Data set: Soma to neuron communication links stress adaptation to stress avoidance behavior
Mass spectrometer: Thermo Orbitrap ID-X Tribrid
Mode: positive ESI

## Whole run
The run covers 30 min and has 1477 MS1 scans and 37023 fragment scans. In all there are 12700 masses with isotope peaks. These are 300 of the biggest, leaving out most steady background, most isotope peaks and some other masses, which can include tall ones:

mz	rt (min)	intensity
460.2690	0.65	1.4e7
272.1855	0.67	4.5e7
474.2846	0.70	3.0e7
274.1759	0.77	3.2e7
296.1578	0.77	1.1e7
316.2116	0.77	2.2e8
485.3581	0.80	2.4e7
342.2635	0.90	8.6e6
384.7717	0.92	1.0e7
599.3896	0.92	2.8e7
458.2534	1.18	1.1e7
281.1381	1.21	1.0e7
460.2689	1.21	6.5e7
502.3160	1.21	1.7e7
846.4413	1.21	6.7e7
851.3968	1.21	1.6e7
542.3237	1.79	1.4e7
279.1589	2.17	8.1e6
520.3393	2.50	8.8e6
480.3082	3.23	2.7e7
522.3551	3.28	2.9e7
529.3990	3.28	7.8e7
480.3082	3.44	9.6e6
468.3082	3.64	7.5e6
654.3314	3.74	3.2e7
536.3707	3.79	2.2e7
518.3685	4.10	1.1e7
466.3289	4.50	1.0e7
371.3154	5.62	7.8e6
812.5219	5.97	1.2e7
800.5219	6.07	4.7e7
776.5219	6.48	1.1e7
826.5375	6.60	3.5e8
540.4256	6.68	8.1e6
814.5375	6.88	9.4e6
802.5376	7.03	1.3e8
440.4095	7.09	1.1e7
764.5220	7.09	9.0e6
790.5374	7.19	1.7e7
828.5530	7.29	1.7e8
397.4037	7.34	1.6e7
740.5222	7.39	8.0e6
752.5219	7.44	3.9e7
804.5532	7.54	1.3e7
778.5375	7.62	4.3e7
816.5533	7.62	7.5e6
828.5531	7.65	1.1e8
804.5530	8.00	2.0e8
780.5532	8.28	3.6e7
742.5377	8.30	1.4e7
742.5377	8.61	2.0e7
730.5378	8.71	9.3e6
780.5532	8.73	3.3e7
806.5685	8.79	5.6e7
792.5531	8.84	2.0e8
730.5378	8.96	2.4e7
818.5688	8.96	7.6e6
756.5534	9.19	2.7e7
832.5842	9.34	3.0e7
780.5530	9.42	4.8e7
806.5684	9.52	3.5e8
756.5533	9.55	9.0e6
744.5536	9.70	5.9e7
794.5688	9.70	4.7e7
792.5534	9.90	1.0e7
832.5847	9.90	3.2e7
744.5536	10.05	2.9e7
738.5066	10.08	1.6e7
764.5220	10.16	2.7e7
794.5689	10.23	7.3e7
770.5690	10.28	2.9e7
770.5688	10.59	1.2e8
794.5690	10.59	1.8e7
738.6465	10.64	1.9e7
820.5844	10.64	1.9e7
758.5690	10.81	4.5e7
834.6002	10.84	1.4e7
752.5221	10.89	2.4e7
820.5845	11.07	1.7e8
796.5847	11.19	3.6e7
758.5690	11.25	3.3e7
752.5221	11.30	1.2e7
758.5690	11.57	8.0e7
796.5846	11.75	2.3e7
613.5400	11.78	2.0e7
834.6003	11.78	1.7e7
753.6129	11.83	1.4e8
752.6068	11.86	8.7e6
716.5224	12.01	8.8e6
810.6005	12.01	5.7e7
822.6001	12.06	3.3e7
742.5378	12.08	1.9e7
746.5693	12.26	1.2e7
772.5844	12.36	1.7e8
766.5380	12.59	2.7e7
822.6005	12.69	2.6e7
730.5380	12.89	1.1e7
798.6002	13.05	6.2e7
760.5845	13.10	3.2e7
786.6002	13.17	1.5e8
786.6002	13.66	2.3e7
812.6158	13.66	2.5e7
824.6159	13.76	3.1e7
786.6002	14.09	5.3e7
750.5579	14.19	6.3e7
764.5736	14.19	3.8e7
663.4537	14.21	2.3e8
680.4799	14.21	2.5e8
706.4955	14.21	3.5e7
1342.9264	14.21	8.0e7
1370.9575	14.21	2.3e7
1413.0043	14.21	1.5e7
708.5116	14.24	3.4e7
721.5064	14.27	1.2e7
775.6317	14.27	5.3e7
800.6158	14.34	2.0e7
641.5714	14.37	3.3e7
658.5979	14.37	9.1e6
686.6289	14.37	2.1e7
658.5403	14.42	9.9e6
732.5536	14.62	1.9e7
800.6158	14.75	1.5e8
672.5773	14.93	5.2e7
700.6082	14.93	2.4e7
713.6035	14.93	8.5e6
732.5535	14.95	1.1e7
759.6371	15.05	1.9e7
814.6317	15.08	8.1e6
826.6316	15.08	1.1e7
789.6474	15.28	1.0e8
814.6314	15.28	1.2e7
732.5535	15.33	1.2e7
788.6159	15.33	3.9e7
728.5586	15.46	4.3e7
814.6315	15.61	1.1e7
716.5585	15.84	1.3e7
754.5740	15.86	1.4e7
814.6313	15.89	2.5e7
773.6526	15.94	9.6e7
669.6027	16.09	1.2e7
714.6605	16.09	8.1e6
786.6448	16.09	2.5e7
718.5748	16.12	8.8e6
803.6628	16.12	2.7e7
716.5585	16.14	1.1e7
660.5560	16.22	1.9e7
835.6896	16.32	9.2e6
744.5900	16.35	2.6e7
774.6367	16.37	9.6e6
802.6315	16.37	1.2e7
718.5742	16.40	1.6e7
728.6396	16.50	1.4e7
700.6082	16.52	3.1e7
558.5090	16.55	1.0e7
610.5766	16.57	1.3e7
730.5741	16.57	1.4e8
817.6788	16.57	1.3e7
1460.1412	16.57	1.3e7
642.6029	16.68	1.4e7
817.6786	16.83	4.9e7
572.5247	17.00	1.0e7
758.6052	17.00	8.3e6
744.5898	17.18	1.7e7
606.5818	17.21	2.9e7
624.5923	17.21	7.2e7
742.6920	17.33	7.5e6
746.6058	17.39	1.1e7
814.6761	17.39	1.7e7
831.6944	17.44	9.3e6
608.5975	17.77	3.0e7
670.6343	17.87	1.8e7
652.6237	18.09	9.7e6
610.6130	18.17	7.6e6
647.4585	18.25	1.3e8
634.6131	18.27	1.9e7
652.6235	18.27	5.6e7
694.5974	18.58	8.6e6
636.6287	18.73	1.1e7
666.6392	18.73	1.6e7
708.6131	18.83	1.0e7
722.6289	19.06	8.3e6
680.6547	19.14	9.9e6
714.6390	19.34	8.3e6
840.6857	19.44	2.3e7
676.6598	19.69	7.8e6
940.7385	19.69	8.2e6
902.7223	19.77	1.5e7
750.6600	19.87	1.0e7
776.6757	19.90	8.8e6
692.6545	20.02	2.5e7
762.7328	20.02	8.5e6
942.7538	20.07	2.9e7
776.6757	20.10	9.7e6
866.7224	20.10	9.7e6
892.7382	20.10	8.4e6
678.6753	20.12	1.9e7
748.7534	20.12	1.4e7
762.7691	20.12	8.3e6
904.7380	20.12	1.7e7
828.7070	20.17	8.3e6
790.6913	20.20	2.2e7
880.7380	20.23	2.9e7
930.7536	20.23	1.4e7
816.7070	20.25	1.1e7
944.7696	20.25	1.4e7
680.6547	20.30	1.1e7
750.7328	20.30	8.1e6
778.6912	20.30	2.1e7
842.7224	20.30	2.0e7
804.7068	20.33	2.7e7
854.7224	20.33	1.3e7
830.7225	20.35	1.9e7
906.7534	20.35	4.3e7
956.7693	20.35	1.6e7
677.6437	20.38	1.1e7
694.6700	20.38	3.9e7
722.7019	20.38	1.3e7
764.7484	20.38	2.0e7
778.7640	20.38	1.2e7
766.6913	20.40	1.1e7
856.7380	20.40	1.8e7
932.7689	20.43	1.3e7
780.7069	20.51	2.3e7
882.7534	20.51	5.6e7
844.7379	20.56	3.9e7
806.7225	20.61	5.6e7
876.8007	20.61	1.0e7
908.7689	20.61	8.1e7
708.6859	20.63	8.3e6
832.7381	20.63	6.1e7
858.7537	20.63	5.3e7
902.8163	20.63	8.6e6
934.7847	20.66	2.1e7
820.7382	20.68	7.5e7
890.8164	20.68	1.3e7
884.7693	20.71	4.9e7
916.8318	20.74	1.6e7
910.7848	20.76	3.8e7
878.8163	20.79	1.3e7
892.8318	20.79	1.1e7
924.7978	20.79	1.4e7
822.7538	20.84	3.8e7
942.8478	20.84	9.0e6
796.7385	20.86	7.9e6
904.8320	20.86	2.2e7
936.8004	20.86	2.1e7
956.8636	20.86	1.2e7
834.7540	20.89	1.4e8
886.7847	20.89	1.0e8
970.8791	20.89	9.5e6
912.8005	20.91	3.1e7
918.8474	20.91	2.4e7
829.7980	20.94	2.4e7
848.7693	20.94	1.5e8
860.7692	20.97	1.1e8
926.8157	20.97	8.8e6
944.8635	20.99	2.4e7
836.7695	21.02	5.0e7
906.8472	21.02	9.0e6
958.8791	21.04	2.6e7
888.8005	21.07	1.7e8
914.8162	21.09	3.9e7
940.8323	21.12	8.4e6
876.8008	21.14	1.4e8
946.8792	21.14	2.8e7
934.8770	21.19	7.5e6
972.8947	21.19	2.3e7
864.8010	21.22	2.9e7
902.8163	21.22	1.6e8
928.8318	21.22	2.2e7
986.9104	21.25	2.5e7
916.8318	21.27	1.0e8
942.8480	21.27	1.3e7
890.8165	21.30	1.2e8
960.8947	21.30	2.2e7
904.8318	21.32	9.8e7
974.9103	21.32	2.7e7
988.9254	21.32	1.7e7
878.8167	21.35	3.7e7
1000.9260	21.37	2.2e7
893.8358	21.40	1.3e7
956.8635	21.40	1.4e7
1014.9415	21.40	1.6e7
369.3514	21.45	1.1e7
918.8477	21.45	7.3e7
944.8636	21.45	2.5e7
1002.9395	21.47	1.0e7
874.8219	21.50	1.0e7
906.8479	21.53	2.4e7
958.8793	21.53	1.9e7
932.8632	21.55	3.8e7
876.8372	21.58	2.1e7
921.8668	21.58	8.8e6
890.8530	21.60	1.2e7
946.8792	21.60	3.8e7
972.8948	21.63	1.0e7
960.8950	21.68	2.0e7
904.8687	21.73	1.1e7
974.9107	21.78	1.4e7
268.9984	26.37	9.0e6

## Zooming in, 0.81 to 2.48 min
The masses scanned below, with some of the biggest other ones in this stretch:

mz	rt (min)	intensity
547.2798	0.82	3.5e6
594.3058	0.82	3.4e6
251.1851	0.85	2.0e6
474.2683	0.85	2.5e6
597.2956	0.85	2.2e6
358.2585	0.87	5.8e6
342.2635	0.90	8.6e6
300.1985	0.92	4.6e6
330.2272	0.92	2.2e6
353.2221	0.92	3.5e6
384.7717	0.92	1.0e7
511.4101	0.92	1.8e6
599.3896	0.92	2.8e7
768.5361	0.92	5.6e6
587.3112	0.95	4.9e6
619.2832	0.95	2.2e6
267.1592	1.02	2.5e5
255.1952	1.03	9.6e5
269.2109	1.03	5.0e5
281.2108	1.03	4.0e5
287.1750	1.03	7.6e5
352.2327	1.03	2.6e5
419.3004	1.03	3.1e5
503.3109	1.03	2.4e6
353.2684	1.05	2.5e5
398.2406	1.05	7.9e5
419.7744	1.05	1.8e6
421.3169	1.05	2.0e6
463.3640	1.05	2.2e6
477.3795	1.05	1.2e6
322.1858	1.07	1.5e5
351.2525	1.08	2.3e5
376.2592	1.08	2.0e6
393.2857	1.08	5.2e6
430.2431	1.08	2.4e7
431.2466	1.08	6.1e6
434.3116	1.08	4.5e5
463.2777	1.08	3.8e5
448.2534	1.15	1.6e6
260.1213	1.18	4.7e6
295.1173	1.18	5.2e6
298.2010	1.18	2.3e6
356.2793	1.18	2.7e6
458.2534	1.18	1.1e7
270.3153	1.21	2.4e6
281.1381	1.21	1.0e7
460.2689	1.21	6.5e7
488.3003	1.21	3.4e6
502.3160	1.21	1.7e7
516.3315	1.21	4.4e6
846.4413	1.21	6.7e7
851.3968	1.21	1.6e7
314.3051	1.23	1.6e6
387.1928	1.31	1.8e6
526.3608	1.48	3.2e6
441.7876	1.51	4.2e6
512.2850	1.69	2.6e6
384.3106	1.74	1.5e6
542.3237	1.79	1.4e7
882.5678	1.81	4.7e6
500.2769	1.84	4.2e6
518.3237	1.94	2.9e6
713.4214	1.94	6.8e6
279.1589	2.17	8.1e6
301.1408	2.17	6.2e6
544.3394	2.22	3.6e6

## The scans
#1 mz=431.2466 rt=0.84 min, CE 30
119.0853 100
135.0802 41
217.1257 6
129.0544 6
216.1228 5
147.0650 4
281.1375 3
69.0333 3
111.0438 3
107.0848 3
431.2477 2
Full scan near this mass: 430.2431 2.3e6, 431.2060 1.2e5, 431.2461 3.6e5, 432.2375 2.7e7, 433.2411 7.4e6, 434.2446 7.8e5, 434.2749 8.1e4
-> Ion formula C21H36NO8+; adduct and structure open. The selected precursor is its M+1 isotope peak. Confidence 0.92.

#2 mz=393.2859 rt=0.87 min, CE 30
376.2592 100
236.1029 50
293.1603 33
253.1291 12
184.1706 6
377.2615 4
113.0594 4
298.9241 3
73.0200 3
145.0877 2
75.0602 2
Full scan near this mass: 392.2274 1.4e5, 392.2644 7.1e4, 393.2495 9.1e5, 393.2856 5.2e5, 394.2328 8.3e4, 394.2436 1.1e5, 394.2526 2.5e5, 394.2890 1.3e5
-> Ion formula C21H37N4O3+; adduct and structure open. A better scan would help confirm this. Confidence 0.91. The spectrum may be mixed.
Fragment ions: m/z 236.1029 C11H14N3O3+; m/z 253.1291 C11H17N4O3+; m/z 293.1603 C14H21N4O3+; m/z 376.2592 C21H34N3O3+ (loss of NH3)

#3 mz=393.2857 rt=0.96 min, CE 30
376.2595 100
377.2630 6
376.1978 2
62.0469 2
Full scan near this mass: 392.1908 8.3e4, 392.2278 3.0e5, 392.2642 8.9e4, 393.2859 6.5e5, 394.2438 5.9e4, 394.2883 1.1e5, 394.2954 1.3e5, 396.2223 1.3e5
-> Ion formula probably C21H37N4O3+. Confidence 0.69.
Fragment ions: m/z 376.2595 C21H34N3O3+ (loss of NH3)

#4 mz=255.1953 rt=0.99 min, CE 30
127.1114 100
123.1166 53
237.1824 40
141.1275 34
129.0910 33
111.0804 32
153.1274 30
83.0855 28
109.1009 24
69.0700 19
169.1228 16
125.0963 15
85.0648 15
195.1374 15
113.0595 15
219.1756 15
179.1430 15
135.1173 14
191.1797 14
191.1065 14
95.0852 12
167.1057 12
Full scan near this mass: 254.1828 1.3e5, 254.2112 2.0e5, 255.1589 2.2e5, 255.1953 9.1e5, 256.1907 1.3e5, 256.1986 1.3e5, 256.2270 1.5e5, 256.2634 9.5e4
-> Ion formula C15H27O3+; adduct and structure open. Confidence 1.00.
Fragment ions: m/z 69.0700 C5H9+; m/z 83.0855 C6H11+; m/z 85.0648 C5H9O+; m/z 95.0852 C7H11+; m/z 109.1009 C8H13+; m/z 111.0804 C7H11O+; m/z 113.0595 C6H9O2+; m/z 123.1166 C9H15+; m/z 125.0963 C8H13O+; m/z 127.1114 C8H15O+; m/z 129.0910 C7H13O2+; m/z 135.1173 C10H15+; m/z 141.1275 C9H17O+; m/z 153.1274 C10H17O+; m/z 167.1057 C10H15O2+ (loss of C5H12O); m/z 169.1228 C10H17O2+ (loss of C5H10O); m/z 179.1430 C12H19O+ (loss of C3H8O2); m/z 191.1797 C14H23+ (loss of CH2O2 + H2O); m/z 195.1374 C12H19O2+ (loss of C3H8O)

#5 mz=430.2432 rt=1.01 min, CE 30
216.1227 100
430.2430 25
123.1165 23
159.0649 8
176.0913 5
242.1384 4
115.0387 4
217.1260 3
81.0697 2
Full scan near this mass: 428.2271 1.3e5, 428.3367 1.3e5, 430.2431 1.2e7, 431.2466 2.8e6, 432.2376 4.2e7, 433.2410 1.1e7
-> Ion formula C21H36NO8+; adduct and structure open. Confidence 0.99.
Fragment ions: m/z 123.1165 C9H15+; m/z 159.0649 C7H11O4+; m/z 176.0913 C7H14NO4+; m/z 216.1227 C10H18NO4+; m/z 242.1384 C12H20NO4+; m/z 430.2430 C21H36NO8+ (precursor)

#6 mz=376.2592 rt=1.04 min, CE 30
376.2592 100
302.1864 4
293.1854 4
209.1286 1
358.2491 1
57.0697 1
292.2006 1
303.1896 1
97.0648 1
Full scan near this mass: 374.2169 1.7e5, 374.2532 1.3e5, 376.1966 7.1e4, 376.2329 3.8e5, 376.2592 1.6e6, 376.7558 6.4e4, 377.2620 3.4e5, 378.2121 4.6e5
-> Comes out with scan 2, and the two masses fit one molecule, C21H33N3O3, as [M+NH4]+ there and [M+H]+ here. That would make the ion C21H34N3O3+.
Fragment ions: m/z 57.0697 C4H9+; m/z 97.0648 C6H9O+; m/z 209.1286 C11H17N2O2+; m/z 292.2006 C16H26N3O2+ (loss of C5H8O); m/z 293.1854 C16H25N2O3+ (loss of C5H9N); m/z 302.1864 C17H24N3O2+ (loss of C4H10O); m/z 358.2491 C21H32N3O2+ (loss of H2O); m/z 376.2592 C21H34N3O3+ (precursor)

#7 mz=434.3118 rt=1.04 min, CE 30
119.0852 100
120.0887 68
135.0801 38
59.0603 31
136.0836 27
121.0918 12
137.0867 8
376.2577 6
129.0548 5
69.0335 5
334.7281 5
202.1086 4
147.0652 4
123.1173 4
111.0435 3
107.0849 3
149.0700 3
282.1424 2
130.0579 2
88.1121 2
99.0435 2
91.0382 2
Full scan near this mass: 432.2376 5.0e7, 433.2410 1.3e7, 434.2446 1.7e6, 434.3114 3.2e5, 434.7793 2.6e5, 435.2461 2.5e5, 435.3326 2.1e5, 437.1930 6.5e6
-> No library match. Candidate ion formulas, none certain: C23H40N5O3+, score 0.14. Fragments with one fitting formula: 135.0801 C9H11O+, 129.0548 C6H9O3+, 119.0852 C9H11+, 59.0603 C2H7N2+. The spectrum may be mixed.

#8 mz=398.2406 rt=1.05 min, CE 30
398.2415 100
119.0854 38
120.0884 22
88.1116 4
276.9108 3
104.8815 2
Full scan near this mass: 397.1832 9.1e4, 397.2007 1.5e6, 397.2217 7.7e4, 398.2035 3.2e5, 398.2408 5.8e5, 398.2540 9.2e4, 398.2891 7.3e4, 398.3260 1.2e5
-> Comes out with scan 2, and the two masses fit one molecule, C21H33N3O3, as [M+NH4]+ there and [M+Na]+ here. Going by this scan only: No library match. No formula scored well. Fragments with one fitting formula: 119.0854 C9H11+, 88.1116 C5H14N+. The spectrum may be mixed.

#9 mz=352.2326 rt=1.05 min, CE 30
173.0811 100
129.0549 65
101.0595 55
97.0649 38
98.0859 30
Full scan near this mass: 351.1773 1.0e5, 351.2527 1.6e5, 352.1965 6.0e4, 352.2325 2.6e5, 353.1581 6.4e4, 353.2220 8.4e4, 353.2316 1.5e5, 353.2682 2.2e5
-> Ion formula probably C16H34NO7+. Confidence 0.77.
Fragment ions: m/z 97.0649 C6H9O+; m/z 101.0595 C5H9O2+; m/z 129.0549 C6H9O3+; m/z 173.0811 C8H13O4+

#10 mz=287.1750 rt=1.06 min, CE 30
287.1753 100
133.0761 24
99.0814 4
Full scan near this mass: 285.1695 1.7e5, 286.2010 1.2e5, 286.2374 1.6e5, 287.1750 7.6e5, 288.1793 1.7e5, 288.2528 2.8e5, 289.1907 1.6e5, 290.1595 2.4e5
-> Ion formula probably C17H23N2O2+. Confidence 0.59.
Fragment ions: m/z 133.0761 C8H9N2+; m/z 287.1753 C17H23N2O2+ (precursor)
Candidates for C17H22N2O2 [M+H]+, with the chance of each: 16% Cc1nc2ccccc2n1CC1COC2(CCCCC2)O1 (in silico); 84% other

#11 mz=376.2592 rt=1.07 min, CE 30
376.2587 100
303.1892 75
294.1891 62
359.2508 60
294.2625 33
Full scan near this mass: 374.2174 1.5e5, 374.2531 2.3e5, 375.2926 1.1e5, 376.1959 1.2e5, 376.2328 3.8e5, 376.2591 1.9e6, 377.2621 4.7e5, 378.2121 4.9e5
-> This mass peaks at the same time as that of scan 2, and the two masses fit one molecule, C21H33N3O3, as [M+NH4]+ there and [M+H]+ here. The ion is then C21H34N3O3+.

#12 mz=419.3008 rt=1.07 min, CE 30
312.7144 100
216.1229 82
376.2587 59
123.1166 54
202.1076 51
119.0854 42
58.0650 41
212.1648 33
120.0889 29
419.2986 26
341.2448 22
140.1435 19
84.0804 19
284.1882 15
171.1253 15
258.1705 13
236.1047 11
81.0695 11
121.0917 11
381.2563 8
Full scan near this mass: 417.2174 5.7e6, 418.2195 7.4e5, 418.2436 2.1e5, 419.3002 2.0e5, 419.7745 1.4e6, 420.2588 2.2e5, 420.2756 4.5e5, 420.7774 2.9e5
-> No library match. No formula scored well. Fragments with one fitting formula: 140.1435 C9H18N+, 123.1166 C9H15+, 119.0854 C9H11+, 84.0804 C5H10N+, 81.0695 C6H9+, 58.0650 C3H8N+. Often a marker: 84.0804 (lysine or pipecolate immonium); isomers are possible. The spectrum may be mixed.

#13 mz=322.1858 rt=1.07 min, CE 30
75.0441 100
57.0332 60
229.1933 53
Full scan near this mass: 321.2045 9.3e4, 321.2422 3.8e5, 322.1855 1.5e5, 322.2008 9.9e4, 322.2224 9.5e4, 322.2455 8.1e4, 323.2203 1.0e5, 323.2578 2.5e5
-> Ion formula probably C14H28NO7+. This ion alone may not settle the call. Confidence 0.73. The spectrum may be mixed.
Fragment ions: m/z 57.0332 C3H5O+; m/z 75.0441 C3H7O2+

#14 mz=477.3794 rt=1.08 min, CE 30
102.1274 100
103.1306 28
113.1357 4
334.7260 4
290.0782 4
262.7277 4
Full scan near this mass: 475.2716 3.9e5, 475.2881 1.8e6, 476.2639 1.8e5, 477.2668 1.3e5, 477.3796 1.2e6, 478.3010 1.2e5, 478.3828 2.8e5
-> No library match. Candidate ion formulas, none certain: C27H49N4O3+, score 0.10. Fragments with one fitting formula: 102.1274 C6H16N+.

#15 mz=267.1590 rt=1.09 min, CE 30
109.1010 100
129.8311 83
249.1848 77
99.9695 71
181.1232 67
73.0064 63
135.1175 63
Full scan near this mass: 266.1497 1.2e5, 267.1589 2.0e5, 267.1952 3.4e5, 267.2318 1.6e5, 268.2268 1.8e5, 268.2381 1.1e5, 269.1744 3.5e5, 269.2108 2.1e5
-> Ion formula probably C15H23O4+. The spectrum may be mixed.

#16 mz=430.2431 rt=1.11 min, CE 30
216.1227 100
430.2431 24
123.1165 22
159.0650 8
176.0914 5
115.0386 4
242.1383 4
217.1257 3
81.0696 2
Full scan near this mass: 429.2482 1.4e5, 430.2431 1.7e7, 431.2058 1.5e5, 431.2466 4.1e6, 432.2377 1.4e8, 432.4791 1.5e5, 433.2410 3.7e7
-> Ion formula C21H36NO8+; adduct and structure open. Confidence 0.99.
Fragment ions: m/z 115.0386 C5H7O3+; m/z 123.1165 C9H15+; m/z 159.0650 C7H11O4+; m/z 176.0914 C7H14NO4+; m/z 216.1227 C10H18NO4+; m/z 242.1383 C12H20NO4+; m/z 430.2431 C21H36NO8+ (precursor)

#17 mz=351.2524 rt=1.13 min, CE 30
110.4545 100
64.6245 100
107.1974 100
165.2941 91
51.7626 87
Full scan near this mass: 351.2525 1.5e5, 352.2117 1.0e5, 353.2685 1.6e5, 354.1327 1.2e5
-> Ion formula probably C21H35O4+. A better scan would help confirm this. Much of the strong signal is not assigned to this ion.

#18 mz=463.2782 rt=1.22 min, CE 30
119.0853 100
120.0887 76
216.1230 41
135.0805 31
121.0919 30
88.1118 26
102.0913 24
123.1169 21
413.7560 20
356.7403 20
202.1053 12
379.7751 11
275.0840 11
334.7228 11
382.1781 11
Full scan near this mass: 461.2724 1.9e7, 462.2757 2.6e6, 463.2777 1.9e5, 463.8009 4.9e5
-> Ion formula probably C25H39N2O6+. This ion alone may not settle the call. Confidence 0.54. The spectrum may be mixed.
Fragment ions: m/z 88.1118 C5H14N+; m/z 102.0913 C5H12NO+; m/z 119.0853 C9H11+; m/z 123.1169 C9H15+; m/z 135.0805 C9H11O+; m/z 216.1230 C10H18NO4+

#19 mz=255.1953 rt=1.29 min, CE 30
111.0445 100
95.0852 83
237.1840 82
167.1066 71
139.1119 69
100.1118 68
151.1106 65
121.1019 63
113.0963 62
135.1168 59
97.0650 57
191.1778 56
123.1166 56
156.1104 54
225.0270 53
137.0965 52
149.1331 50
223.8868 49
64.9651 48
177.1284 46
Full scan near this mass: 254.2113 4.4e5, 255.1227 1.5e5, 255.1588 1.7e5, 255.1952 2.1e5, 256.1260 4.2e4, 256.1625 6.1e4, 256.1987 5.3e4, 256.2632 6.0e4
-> Ion formula C15H27O3+; adduct and structure open. Confidence 0.97.
Fragment ions: m/z 95.0852 C7H11+; m/z 97.0650 C6H9O+; m/z 111.0445 C6H7O2+; m/z 113.0963 C7H13O+; m/z 121.1019 C9H13+; m/z 123.1166 C9H15+; m/z 135.1168 C10H15+; m/z 137.0965 C9H13O+; m/z 139.1119 C9H15O+; m/z 149.1331 C11H17+; m/z 151.1106 C10H15O+; m/z 167.1066 C10H15O2+ (loss of C5H12O); m/z 237.1840 C15H25O2+ (loss of H2O)
Candidates for C15H26O3 [M+H]+, with the chance of each: 11% Chermesiterpenoid B, CC(=O)C(C)CCCC(C)C1CCC(C)C(=O)O1; 89% other

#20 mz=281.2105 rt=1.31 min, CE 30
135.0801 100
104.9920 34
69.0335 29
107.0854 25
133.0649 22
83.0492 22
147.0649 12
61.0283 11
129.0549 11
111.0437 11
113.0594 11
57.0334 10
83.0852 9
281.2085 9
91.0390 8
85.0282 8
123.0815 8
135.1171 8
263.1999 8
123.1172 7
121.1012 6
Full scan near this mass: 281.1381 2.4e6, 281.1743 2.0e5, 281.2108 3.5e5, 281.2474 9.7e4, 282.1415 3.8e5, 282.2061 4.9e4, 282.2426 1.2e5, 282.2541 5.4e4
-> Ion formula probably C17H29O3+. Confidence 0.85. The spectrum may be mixed.
Fragment ions: m/z 57.0334 C3H5O+; m/z 61.0283 C2H5O2+; m/z 69.0335 C4H5O+; m/z 83.0492 C5H7O+; m/z 83.0852 C6H11+; m/z 85.0282 C4H5O2+; m/z 91.0390 C3H7O3+; m/z 107.0854 C8H11+; m/z 111.0437 C6H7O2+; m/z 113.0594 C6H9O2+; m/z 121.1012 C9H13+; m/z 123.1172 C9H15+; m/z 129.0549 C6H9O3+; m/z 133.0649 C9H9O+; m/z 135.0801 C9H11O+; m/z 135.1171 C10H15+; m/z 263.1999 C17H27O2+ (loss of H2O); m/z 281.2085 C17H29O3+ (precursor)

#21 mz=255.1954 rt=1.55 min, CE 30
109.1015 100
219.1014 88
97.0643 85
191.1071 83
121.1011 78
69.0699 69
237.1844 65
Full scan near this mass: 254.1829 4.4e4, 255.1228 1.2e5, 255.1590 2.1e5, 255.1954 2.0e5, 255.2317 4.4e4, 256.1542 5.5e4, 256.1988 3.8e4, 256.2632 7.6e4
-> Ion formula C15H27O3+; adduct and structure open. Confidence 0.94.
Fragment ions: m/z 69.0699 C5H9+; m/z 97.0643 C6H9O+; m/z 109.1015 C8H13+; m/z 121.1011 C9H13+; m/z 237.1844 C15H25O2+ (loss of H2O)
Candidates for C15H26O3 [M+H]+, with the chance of each: 10% CC1=CCC(C(C)(O)CC=CC(C)(C)OO)CC1; 5% 4,4,6,8-tetramethyl-5-oxoundec-9-enoic acid, CC=CC(C)CC(C)C(=O)C(C)(C)CCC(=O)O; 4% CC(CC=CC(C)(C)OO)C1C=CC(C)(O)CC1; 81% other

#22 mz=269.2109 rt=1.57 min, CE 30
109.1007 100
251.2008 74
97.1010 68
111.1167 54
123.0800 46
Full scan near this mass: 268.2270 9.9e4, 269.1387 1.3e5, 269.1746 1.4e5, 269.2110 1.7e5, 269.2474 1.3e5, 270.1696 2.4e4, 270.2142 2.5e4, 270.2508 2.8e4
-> Ion formula C16H29O3+; adduct and structure open. Confidence 0.97.
Fragment ions: m/z 97.1010 C7H13+; m/z 109.1007 C8H13+; m/z 111.1167 C8H15+; m/z 123.0800 C8H11O+; m/z 251.2008 C16H27O2+ (loss of H2O)

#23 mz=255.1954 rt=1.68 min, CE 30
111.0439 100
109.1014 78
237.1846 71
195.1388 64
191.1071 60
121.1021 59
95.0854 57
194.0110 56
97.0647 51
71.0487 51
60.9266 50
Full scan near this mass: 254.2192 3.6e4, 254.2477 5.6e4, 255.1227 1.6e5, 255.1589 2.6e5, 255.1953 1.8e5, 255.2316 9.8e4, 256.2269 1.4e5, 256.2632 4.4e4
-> Ion formula C15H27O3+; adduct and structure open. Confidence 0.97.
Fragment ions: m/z 71.0487 C4H7O+; m/z 95.0854 C7H11+; m/z 97.0647 C6H9O+; m/z 109.1014 C8H13+; m/z 111.0439 C6H7O2+; m/z 237.1846 C15H25O2+ (loss of H2O)

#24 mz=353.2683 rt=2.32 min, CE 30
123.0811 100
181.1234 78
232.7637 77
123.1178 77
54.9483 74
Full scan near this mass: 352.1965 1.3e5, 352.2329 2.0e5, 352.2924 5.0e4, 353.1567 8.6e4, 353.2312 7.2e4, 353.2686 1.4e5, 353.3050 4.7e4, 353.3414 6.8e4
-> Ion formula C21H37O4+; adduct and structure open. A better scan would help confirm this. The spectrum may be mixed.

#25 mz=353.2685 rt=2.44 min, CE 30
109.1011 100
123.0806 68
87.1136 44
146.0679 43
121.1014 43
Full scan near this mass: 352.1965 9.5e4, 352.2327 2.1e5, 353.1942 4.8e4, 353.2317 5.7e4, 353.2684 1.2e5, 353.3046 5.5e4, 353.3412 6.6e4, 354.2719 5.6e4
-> Ion formula C21H37O4+; adduct and structure open. A better scan would help confirm this. Confidence 0.91. The spectrum may be mixed.
Fragment ions: m/z 109.1011 C8H13+; m/z 121.1014 C9H13+; m/z 123.0806 C8H11O+
Candidates for C21H36O4 [M+H]+, with the chance of each: 30% CCC=CC(CC)CC(C)CC1(CC)C=C(CC)C(CC(=O)O)OO1; 5% CCC=CC(CC)CC(C)CC1(CC)CC(C=CC(=O)O)(CC)OO1; 65% other

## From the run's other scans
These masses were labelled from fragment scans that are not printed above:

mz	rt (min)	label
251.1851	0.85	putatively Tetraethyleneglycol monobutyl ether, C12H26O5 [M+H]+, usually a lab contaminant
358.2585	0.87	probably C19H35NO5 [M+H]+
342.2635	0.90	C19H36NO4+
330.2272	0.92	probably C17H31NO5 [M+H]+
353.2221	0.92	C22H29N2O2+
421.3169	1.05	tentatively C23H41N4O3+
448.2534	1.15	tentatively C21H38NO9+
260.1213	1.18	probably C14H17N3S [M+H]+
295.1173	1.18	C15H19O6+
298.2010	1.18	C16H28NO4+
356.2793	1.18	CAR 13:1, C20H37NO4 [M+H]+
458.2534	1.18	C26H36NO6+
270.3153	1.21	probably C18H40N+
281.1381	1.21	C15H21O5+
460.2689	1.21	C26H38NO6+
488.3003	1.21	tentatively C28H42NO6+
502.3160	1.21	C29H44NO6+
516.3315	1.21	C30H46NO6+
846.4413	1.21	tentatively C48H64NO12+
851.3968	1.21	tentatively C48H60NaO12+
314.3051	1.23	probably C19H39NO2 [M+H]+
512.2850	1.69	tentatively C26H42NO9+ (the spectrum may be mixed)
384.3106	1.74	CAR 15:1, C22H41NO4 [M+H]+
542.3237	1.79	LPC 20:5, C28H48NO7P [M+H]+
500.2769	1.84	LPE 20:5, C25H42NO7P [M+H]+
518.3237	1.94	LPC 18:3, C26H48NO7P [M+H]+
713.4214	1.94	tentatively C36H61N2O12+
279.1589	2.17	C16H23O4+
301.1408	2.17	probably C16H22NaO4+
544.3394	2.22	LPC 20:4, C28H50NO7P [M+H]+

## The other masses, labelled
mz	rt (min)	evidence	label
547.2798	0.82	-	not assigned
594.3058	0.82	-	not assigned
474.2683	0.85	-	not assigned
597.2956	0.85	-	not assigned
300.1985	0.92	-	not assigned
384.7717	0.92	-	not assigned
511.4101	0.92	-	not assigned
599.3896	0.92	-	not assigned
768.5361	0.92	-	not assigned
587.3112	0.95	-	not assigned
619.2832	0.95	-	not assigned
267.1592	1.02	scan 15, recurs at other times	tentatively C15H23O4+ (the spectrum may be mixed) (perhaps background, or a peak's tail)
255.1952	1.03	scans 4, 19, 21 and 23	C15H27O3+
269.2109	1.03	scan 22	C16H29O3+
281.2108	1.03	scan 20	tentatively C17H29O3+ (the spectrum may be mixed)
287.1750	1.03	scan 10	tentatively C17H23N2O2+
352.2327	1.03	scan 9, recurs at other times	tentatively C16H34NO7+ (perhaps background, or a peak's tail)
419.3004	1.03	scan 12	not assigned
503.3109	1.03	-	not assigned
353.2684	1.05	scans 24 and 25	probably C21H37O4+ (the spectrum may be mixed)
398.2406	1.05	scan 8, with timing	probably [M+Na]+ of the molecule that gives 393.2857 (C21H33N3O3)
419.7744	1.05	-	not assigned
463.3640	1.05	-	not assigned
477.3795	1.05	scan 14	not assigned
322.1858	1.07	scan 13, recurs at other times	tentatively C14H28NO7+ (the spectrum may be mixed) (perhaps background, or a peak's tail)
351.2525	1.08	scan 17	tentatively C21H35O4+ (the spectrum may be mixed)
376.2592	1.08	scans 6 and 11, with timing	probably [M+H]+ of the molecule that gives 393.2857 (C21H33N3O3)
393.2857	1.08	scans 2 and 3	probably C21H37N4O3+ (the spectrum may be mixed), which with 376.2592 and 398.2406 fits [M+NH4]+ of C21H33N3O3
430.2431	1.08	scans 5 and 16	C21H36NO8+
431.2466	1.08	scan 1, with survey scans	probably an isotope peak of 430.2431
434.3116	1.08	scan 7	not assigned
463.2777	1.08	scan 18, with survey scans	probably an isotope peak of 460.2689, and not the ion that its scan alone suggests
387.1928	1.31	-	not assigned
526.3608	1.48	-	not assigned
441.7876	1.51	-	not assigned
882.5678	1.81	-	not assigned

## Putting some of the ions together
- At 1.08 min, 3 masses probably come from one molecule, C21H33N3O3: 393.2857 [M+NH4]+, 376.2592 [M+H]+ and 398.2406 [M+Na]+.